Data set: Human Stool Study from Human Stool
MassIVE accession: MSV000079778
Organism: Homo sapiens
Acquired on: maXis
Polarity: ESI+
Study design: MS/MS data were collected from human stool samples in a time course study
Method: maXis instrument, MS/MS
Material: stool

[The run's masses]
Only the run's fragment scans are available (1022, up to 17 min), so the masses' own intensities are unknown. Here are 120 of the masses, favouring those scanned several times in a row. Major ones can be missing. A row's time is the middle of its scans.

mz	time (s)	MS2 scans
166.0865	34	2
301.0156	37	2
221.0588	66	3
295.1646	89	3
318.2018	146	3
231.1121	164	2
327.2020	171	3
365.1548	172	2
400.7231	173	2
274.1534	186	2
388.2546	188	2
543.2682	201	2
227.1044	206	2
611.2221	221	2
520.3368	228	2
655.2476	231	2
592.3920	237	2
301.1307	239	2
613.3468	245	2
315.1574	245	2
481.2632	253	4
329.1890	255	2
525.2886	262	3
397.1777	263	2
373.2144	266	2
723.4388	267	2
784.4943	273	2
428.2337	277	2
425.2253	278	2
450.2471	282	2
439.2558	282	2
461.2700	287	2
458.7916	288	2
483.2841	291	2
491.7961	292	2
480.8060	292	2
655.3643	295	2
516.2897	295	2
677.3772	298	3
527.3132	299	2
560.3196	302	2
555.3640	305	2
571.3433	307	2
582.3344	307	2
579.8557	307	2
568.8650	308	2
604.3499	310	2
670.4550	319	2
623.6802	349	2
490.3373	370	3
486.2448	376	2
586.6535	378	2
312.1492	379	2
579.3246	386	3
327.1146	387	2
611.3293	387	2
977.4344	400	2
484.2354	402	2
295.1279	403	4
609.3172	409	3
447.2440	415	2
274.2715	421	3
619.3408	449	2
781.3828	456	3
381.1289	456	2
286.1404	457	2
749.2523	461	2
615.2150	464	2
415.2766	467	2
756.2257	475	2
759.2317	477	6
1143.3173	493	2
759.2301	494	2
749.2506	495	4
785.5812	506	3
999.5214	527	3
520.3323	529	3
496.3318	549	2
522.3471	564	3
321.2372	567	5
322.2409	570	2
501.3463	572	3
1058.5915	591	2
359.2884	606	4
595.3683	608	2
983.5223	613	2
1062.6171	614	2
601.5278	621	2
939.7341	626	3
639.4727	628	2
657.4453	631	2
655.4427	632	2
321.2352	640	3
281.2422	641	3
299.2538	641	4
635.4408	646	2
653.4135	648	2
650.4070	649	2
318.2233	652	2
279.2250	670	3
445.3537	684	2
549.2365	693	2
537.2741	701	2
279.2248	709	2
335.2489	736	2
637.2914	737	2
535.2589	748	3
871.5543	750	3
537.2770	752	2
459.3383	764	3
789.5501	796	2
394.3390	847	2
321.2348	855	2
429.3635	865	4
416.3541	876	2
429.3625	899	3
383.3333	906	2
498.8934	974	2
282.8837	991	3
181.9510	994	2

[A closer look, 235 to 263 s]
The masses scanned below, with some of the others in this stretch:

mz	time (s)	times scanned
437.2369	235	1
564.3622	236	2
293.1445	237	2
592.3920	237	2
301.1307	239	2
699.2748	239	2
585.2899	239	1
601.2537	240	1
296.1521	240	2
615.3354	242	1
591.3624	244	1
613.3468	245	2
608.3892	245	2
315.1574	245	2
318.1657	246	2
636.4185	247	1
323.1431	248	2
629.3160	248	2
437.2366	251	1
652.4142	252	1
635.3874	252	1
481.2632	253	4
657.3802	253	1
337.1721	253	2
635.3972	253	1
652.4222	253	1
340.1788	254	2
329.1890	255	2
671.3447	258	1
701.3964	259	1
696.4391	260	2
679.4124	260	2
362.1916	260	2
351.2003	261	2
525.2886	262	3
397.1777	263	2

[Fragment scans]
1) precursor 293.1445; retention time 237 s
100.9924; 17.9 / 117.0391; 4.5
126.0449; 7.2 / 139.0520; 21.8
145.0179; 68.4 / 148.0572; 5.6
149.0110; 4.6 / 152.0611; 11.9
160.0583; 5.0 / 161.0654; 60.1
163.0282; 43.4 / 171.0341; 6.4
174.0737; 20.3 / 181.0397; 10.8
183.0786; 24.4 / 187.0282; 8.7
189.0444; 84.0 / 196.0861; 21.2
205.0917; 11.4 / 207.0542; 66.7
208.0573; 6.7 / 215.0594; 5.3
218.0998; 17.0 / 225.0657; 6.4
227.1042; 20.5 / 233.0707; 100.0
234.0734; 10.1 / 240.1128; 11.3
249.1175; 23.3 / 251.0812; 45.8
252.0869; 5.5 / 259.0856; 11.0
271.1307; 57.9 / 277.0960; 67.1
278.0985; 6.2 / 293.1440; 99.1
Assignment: Likely calcium adduct ion: CaC15H25O3+.

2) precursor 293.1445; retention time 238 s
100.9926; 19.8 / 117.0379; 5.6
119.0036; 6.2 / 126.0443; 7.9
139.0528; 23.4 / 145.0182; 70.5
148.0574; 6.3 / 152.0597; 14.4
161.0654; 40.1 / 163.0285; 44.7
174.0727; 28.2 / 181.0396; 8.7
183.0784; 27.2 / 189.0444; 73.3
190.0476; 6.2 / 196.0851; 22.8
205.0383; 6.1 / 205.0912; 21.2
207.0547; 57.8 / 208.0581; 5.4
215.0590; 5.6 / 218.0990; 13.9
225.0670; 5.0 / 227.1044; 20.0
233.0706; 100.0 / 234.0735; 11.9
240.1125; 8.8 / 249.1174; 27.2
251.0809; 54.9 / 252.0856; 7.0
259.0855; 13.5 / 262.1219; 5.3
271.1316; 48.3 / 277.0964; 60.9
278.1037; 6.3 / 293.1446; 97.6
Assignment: Likely calcium adduct ion: CaC15H25O3+.

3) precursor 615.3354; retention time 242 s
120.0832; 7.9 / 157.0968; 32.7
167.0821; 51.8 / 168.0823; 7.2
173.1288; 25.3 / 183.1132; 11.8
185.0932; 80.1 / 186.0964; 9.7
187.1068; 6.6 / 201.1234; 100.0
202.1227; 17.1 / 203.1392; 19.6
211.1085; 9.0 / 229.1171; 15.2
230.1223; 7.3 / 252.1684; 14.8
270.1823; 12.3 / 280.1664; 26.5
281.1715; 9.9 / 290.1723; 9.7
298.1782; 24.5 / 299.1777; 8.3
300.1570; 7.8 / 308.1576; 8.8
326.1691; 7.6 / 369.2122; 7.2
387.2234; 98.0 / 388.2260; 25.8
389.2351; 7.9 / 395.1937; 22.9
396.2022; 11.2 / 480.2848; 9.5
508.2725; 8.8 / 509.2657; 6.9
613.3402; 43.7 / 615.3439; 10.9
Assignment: Ion C27H47N6O10+, likely [M+H]+ of C27H46N6O10; structure open.
Peak assignments:
- m/z 157.0968 C7H13N2O2+
- m/z 167.0821 C8H11N2O2+
- m/z 168.0823 C12H10N+
- m/z 173.1288 C8H17N2O2+
- m/z 183.1132 C9H15N2O2+
- m/z 185.0932 C8H13N2O3+
- m/z 187.1068 C8H15N2O3+
- m/z 201.1234 C9H17N2O3+
- m/z 202.1227 C13H16NO+
- m/z 203.1392 C9H19N2O3+
- m/z 211.1085 C10H15N2O3+
- m/z 508.2725 C24H38N5O7+
- m/z 509.2657 C24H37N4O8+

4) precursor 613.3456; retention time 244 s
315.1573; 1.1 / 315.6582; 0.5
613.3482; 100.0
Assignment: [M+Na]+ of C26H54O14, probably HO-PEG13-OH, OCCOCCOCCOCCOCCOCCOCCOCCOCCOCCOCCOCCOCCO. This ion alone may not settle the call.

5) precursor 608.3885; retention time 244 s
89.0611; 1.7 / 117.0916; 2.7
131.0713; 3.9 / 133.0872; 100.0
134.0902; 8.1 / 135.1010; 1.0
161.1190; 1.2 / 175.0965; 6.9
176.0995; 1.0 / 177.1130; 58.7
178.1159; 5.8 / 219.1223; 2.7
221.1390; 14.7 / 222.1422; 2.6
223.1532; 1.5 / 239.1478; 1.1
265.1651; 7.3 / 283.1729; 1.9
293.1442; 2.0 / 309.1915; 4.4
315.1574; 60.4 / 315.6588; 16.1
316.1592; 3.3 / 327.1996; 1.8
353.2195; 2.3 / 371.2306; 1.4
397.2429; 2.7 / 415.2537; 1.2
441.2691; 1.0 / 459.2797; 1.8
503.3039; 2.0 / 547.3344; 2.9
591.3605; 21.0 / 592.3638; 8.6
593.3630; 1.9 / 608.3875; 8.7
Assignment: Comes out with scan 4, and together they fit one molecule, C26H54O14, as [M+Na]+ there and [M+NH4]+ here. [M+NH4]+ of C26H54O14, probably HO-PEG13-OH, OCCOCCOCCOCCOCCOCCOCCOCCOCCOCCOCCOCCOCCO. Likely class: Organooxygen compounds.
Peak assignments:
- m/z 133.0872 C6H13O3+ from *CCOCCOCCO
- m/z 175.0965 C8H15O4+
- m/z 177.1130 C8H17O4+ from *CCOCCOCCOCCO
- m/z 221.1390 C10H21O5+ from *CCOCCOCCOCCOCCO
- m/z 265.1651 C12H25O6+ from *CCOCCOCCOCCOCCOCCO
- m/z 309.1915 C14H29O7+ from *CCOCCOCCOCCOCCOCCOCCO
- m/z 315.1574 C19H23O4+
- m/z 591.3605 C26H55O14+ (NH3 lost)
- m/z 608.3875 precursor
Possible structures for C26H54O14 [M+NH4]+ (probability):
- HO-PEG13-OH, OCCOCCOCCOCCOCCOCCOCCOCCOCCOCCOCCOCCOCCO, p=0.74
- none of these, p=0.26

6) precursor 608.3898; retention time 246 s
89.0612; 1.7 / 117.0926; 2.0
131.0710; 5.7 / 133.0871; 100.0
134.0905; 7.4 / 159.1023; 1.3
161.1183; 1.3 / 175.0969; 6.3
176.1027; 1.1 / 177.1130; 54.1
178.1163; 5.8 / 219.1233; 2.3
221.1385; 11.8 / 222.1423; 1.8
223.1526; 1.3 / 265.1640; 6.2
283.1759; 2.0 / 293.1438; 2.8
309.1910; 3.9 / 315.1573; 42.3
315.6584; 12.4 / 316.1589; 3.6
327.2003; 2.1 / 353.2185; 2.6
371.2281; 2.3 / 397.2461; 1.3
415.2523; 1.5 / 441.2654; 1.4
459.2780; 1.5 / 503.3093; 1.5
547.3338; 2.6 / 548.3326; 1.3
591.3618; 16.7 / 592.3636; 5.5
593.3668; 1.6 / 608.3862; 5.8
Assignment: Elutes with scan 4, and the two masses fit one molecule, C26H54O14, as [M+Na]+ there and [M+NH4]+ here. [M+NH4]+ of C26H54O14, probably HO-PEG13-OH, OCCOCCOCCOCCOCCOCCOCCOCCOCCOCCOCCOCCOCCO. Likely class: Organooxygen compounds.
Peak assignments:
- m/z 131.0710 C6H11O3+
- m/z 133.0871 C6H13O3+ from *CCOCCOCCO
- m/z 175.0969 C8H15O4+
- m/z 177.1130 C8H17O4+ from *CCOCCOCCOCCO
- m/z 221.1385 C10H21O5+ from *CCOCCOCCOCCOCCO
- m/z 265.1640 C12H25O6+ from *CCOCCOCCOCCOCCOCCO
- m/z 315.1573 C19H23O4+
- m/z 591.3618 C26H55O14+ (NH3 lost)
- m/z 608.3862 precursor
Possible structures for C26H54O14 [M+NH4]+ (probability):
- HO-PEG13-OH, OCCOCCOCCOCCOCCOCCOCCOCCOCCOCCOCCOCCOCCO, p=0.74
- none of these, p=0.26

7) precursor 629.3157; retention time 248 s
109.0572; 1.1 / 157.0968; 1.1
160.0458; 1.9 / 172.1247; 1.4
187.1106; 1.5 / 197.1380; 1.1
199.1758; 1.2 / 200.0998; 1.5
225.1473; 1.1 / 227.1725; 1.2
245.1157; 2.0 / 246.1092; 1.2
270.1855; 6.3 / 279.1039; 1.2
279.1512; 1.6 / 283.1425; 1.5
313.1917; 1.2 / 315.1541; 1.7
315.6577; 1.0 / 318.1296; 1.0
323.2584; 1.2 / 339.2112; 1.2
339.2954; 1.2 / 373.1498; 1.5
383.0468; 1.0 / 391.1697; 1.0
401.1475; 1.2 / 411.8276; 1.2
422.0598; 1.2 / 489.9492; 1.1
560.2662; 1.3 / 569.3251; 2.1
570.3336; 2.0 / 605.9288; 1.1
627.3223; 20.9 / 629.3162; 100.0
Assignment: Comes out with scan 4, and the two masses fit one molecule, C26H54O14, as [M+Na]+ there and [M+K]+ here. The ion is then C26H54KO14+.

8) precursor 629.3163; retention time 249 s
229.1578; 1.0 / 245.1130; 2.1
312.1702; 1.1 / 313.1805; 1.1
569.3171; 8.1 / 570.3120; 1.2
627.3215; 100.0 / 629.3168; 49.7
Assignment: Appears at about the same time as scan 4, and the two masses fit one molecule, C26H54O14, as [M+Na]+ there and [M+K]+ here. The ion is then C26H54KO14+.

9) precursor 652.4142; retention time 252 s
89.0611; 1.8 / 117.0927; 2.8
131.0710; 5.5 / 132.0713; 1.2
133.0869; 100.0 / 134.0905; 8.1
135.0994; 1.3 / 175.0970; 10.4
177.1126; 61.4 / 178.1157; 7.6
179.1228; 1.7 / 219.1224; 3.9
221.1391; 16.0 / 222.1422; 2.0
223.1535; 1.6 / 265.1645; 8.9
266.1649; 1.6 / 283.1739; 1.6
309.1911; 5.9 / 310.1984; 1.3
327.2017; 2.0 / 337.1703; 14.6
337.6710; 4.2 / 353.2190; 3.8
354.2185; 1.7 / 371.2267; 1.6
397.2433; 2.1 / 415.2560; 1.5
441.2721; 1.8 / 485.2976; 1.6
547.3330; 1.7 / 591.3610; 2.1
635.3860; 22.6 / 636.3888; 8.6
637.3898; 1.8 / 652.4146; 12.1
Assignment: [M+NH4]+ of C28H58O15, probably HO-PEG14-OH, OCCOCCOCCOCCOCCOCCOCCOCCOCCOCCOCCOCCOCCOCCO. A better scan would help confirm this.
Peak assignments:
- m/z 131.0710 C6H11O3+
- m/z 133.0869 C6H13O3+ from *CCOCCOCCO
- m/z 175.0970 C8H15O4+
- m/z 177.1126 C8H17O4+ from *CCOCCOCCOCCO
- m/z 221.1391 C10H21O5+ from *CCOCCOCCOCCOCCO
- m/z 265.1645 C12H25O6+ from *CCOCCOCCOCCOCCOCCO
- m/z 309.1911 C14H29O7+ from *CCOCCOCCOCCOCCOCCOCCO
- m/z 635.3860 C28H59O15+ (NH3 lost)
- m/z 652.4146 precursor
Possible structures for C28H58O15 [M+NH4]+ (probability):
- HO-PEG14-OH, OCCOCCOCCOCCOCCOCCOCCOCCOCCOCCOCCOCCOCCOCCO, p=0.76
- none of these, p=0.24

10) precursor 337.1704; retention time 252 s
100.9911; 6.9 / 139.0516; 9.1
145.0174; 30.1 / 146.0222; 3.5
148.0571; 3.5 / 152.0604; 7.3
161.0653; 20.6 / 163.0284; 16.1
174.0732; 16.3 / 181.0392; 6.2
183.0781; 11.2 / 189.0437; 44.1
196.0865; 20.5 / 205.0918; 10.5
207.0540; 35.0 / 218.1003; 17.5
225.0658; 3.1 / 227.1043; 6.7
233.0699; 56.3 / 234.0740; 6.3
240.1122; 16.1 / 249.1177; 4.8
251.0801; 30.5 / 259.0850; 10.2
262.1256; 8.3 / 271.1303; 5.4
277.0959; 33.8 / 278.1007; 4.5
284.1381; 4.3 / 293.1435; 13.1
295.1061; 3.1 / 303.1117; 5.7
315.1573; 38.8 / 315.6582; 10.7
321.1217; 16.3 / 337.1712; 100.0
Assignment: Likely calcium adduct ion: CaC17H29O4+.

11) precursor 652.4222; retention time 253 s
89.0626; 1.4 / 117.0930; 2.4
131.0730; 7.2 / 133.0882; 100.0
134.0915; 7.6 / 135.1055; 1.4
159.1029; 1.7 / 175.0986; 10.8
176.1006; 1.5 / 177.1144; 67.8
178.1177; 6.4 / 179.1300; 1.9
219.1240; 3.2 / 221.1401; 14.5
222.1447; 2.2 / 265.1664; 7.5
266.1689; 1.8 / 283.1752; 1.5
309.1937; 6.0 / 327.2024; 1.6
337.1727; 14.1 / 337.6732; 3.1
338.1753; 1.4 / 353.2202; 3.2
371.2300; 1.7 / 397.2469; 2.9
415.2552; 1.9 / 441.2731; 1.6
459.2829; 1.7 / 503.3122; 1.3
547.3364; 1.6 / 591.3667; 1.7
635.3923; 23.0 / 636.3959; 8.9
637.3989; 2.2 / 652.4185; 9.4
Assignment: Best ion formula, uncertain: C32H62NO12+. This spectrum alone may not be enough to confirm it.
Peak assignments:
- m/z 221.1401 C10H21O5+
- m/z 265.1664 C12H25O6+

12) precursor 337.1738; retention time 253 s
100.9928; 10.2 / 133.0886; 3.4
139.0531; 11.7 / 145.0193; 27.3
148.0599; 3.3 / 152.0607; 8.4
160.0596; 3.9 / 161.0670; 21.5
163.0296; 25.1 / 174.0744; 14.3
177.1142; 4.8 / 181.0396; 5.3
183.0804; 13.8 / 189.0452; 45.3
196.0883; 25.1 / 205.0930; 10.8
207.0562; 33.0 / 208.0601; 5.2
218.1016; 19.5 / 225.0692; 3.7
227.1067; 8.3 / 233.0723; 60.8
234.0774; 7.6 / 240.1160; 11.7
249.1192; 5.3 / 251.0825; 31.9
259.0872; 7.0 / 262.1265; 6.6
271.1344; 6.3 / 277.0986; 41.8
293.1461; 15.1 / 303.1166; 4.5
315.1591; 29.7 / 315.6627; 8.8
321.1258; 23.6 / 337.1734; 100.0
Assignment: Likely calcium adduct ion: CaC17H29O4+.

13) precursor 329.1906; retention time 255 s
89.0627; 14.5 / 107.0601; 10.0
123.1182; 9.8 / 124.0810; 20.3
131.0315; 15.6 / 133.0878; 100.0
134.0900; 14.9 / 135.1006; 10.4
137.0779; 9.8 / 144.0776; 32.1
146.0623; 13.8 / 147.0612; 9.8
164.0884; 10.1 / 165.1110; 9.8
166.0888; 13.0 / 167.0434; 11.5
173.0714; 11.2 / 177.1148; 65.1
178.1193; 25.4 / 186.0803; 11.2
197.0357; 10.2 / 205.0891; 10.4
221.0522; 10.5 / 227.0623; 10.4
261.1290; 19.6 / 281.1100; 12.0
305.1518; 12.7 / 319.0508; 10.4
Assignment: Neutral losses: C5H8 to 261.1290. Low-mass fragments fit 135.1006 C6H15O3+, 123.1182 C9H15+.

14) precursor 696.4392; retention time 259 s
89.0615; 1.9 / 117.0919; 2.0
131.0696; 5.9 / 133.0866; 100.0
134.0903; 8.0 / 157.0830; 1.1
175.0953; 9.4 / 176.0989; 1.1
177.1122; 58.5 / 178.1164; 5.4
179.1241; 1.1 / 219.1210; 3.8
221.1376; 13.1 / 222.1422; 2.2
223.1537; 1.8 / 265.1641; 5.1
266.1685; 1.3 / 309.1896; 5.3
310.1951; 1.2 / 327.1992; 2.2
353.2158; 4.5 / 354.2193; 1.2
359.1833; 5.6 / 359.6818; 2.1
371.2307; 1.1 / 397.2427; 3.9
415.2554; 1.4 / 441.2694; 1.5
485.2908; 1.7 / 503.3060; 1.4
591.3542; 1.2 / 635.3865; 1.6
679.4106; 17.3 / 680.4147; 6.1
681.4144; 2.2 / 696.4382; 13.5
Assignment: [M+NH4]+ of C30H62O16; best candidate, uncertain: HO-PEG15-OH, OCCOCCOCCOCCOCCOCCOCCOCCOCCOCCOCCOCCOCCOCCOCCO. Likely class: Organooxygen compounds.
Peak assignments:
- m/z 131.0696 C6H11O3+
- m/z 133.0866 C6H13O3+
- m/z 175.0953 C8H15O4+
- m/z 177.1122 C8H17O4+
- m/z 221.1376 C10H21O5+
- m/z 265.1641 C12H25O6+
- m/z 309.1896 C14H29O7+
- m/z 353.2158 C16H33O8+
- m/z 679.4106 C30H63O16+ (NH3 lost)
- m/z 696.4382 precursor
Possible structures for C30H62O16 [M+NH4]+ (probability):
- HO-PEG15-OH, OCCOCCOCCOCCOCCOCCOCCOCCOCCOCCOCCOCCOCCOCCOCCO, p=0.70
- none of these, p=0.30

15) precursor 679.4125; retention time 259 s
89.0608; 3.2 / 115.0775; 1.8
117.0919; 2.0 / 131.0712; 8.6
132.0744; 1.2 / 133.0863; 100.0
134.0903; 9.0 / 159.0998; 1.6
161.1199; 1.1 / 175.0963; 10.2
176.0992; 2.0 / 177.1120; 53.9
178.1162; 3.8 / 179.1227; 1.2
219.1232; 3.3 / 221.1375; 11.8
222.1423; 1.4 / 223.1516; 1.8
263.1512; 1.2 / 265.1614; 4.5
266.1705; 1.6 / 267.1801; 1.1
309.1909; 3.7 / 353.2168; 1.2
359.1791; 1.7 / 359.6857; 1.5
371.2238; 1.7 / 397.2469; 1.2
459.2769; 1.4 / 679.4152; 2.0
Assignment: Appears at about the same time as scan 14, and the two masses fit one molecule, C30H62O16, as [M+NH4]+ there and [M+H]+ here. The ion is then C30H63O16+.
Peak assignments:
- m/z 131.0712 C6H11O3+
- m/z 133.0863 C6H13O3+
- m/z 175.0963 C8H15O4+
- m/z 177.1120 C8H17O4+
- m/z 221.1375 C10H21O5+
- m/z 265.1614 C19H21O+
- m/z 679.4152 precursor

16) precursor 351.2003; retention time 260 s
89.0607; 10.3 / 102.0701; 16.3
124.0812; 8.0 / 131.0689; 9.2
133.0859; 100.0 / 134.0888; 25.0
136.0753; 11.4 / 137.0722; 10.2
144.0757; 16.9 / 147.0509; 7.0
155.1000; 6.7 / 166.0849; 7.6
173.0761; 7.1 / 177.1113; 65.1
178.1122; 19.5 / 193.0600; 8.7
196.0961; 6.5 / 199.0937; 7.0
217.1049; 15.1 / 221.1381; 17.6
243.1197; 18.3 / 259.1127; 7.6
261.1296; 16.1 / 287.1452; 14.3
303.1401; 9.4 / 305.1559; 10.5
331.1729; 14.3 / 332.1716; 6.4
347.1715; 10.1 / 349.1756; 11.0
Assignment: Neutral losses: C2H6O to 305.1559. Low-mass fragments fit 89.0607 C4H9O2+.

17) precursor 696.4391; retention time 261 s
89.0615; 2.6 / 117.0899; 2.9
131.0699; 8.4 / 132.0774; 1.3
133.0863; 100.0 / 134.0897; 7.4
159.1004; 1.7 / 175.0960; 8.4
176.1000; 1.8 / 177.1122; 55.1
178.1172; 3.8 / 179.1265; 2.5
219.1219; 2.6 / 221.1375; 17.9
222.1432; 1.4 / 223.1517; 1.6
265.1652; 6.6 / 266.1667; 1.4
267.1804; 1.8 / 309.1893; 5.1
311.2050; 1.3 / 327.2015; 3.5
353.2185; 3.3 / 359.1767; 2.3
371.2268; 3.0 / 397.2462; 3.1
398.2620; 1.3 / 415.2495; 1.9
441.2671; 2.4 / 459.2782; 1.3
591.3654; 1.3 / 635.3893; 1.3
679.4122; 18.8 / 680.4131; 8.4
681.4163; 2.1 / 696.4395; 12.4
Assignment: [M+NH4]+ of C30H62O16; best candidate, uncertain: HO-PEG15-OH, OCCOCCOCCOCCOCCOCCOCCOCCOCCOCCOCCOCCOCCOCCOCCO.
Peak assignments:
- m/z 131.0699 C6H11O3+
- m/z 133.0863 C6H13O3+
- m/z 175.0960 C8H15O4+
- m/z 177.1122 C8H17O4+
- m/z 221.1375 C10H21O5+
- m/z 265.1652 C12H25O6+
- m/z 309.1893 C14H29O7+
- m/z 679.4122 C30H63O16+ (NH3 lost)
- m/z 696.4395 precursor
Possible structures for C30H62O16 [M+NH4]+ (probability):
- HO-PEG15-OH, OCCOCCOCCOCCOCCOCCOCCOCCOCCOCCOCCOCCOCCOCCOCCO, p=0.70
- none of these, p=0.30

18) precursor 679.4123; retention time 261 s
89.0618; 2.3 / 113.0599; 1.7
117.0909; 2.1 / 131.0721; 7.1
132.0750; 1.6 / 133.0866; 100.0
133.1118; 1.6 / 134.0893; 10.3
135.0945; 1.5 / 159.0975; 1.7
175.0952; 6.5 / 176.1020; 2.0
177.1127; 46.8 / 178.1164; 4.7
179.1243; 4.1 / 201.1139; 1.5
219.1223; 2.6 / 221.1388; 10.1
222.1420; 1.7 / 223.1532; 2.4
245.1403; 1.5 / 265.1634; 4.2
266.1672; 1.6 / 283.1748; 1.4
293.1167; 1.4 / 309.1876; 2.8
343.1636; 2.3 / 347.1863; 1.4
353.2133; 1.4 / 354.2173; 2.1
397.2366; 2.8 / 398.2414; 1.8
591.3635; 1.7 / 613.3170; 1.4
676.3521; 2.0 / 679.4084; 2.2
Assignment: Appears at about the same time as scan 14, and together they fit one molecule, C30H62O16, as [M+NH4]+ there and [M+H]+ here. That would make the ion C30H63O16+.
Peak assignments:
- m/z 131.0721 C6H11O3+
- m/z 133.0866 C6H13O3+
- m/z 175.0952 C8H15O4+
- m/z 177.1127 C8H17O4+
- m/z 221.1388 C10H21O5+
- m/z 265.1634 C12H25O6+
- m/z 679.4084 precursor

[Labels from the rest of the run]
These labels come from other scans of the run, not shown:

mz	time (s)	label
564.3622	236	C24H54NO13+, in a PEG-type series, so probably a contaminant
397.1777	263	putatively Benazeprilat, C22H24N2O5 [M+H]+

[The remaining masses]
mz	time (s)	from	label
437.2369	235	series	probably an ethoxylated polymer, one of a series 44.026 Da apart in neutral mass
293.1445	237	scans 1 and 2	probably a calcium adduct ion, in a PEG-type series, so probably a contaminant
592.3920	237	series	probably an ethoxylated polymer, one of a series 44.026 Da apart in neutral mass
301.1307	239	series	probably an ethoxylated polymer, one of a series 44.026 Da apart in neutral mass
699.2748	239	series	probably an ethoxylated polymer, one of a series 44.026 Da apart in neutral mass
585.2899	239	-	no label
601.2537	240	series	probably an ethoxylated polymer, one of a series 44.026 Da apart in neutral mass
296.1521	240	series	probably an ethoxylated polymer, one of a series 44.026 Da apart in neutral mass
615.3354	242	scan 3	probably C27H46N6O10 [M+H]+
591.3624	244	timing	probably [M+H]+ of the molecule that gives 608.3892 (likely HO-PEG13-OH), usually a lab contaminant
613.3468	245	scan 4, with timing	probably [M+Na]+ of the molecule that gives 608.3892 (likely HO-PEG13-OH), usually a lab contaminant
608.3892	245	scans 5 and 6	likely HO-PEG13-OH, C26H54O14 [M+NH4]+, usually a lab contaminant
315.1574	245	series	probably an ethoxylated polymer, one of a series 44.026 Da apart in neutral mass
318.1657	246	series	probably an ethoxylated polymer, one of a series 44.026 Da apart in neutral mass
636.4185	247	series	probably an ethoxylated polymer, one of a series 44.026 Da apart in neutral mass
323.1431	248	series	probably an ethoxylated polymer, one of a series 44.026 Da apart in neutral mass
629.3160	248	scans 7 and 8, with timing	probably [M+K]+ of the molecule that gives 608.3892 (likely HO-PEG13-OH), usually a lab contaminant
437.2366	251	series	probably an ethoxylated polymer, one of a series 44.026 Da apart in neutral mass
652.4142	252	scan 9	likely HO-PEG14-OH, C28H58O15 [M+NH4]+, usually a lab contaminant
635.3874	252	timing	probably [M+H]+ of the molecule that gives 652.4142 (likely HO-PEG14-OH), usually a lab contaminant
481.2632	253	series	probably an ethoxylated polymer, one of a series 44.026 Da apart in neutral mass
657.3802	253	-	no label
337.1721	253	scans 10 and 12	probably a calcium adduct ion, in a PEG-type series, so probably a contaminant
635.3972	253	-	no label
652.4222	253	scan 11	tentatively C32H62NO12+
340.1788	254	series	probably an ethoxylated polymer, one of a series 44.026 Da apart in neutral mass
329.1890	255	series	probably an ethoxylated polymer, one of a series 44.026 Da apart in neutral mass
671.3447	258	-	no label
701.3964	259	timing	probably [M+Na]+ of the molecule that gives 696.4391 (tentatively HO-PEG15-OH), usually a lab contaminant
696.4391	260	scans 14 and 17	tentatively HO-PEG15-OH, C30H62O16 [M+NH4]+, usually a lab contaminant
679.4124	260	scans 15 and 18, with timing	probably [M+H]+ of the molecule that gives 696.4391 (tentatively HO-PEG15-OH), usually a lab contaminant
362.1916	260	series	probably an ethoxylated polymer, one of a series 44.026 Da apart in neutral mass
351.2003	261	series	probably an ethoxylated polymer, one of a series 44.026 Da apart in neutral mass
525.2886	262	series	probably an ethoxylated polymer, one of a series 44.026 Da apart in neutral mass

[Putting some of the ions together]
- At 245 s, 4 masses probably come from one molecule, likely HO-PEG13-OH (C26H54O14), usually a lab contaminant: 608.3892 [M+NH4]+, 591.3624 [M+H]+, 613.3468 [M+Na]+ and 629.3160 [M+K]+.
- At 252 s, 2 masses probably come from one molecule, likely HO-PEG14-OH (C28H58O15), usually a lab contaminant: 652.4142 [M+NH4]+ and 635.3874 [M+H]+.
- At 260 s, 3 masses probably come from one molecule, tentatively HO-PEG15-OH (C30H62O16), usually a lab contaminant: 696.4391 [M+NH4]+, 679.4124 [M+H]+ and 701.3964 [M+Na]+.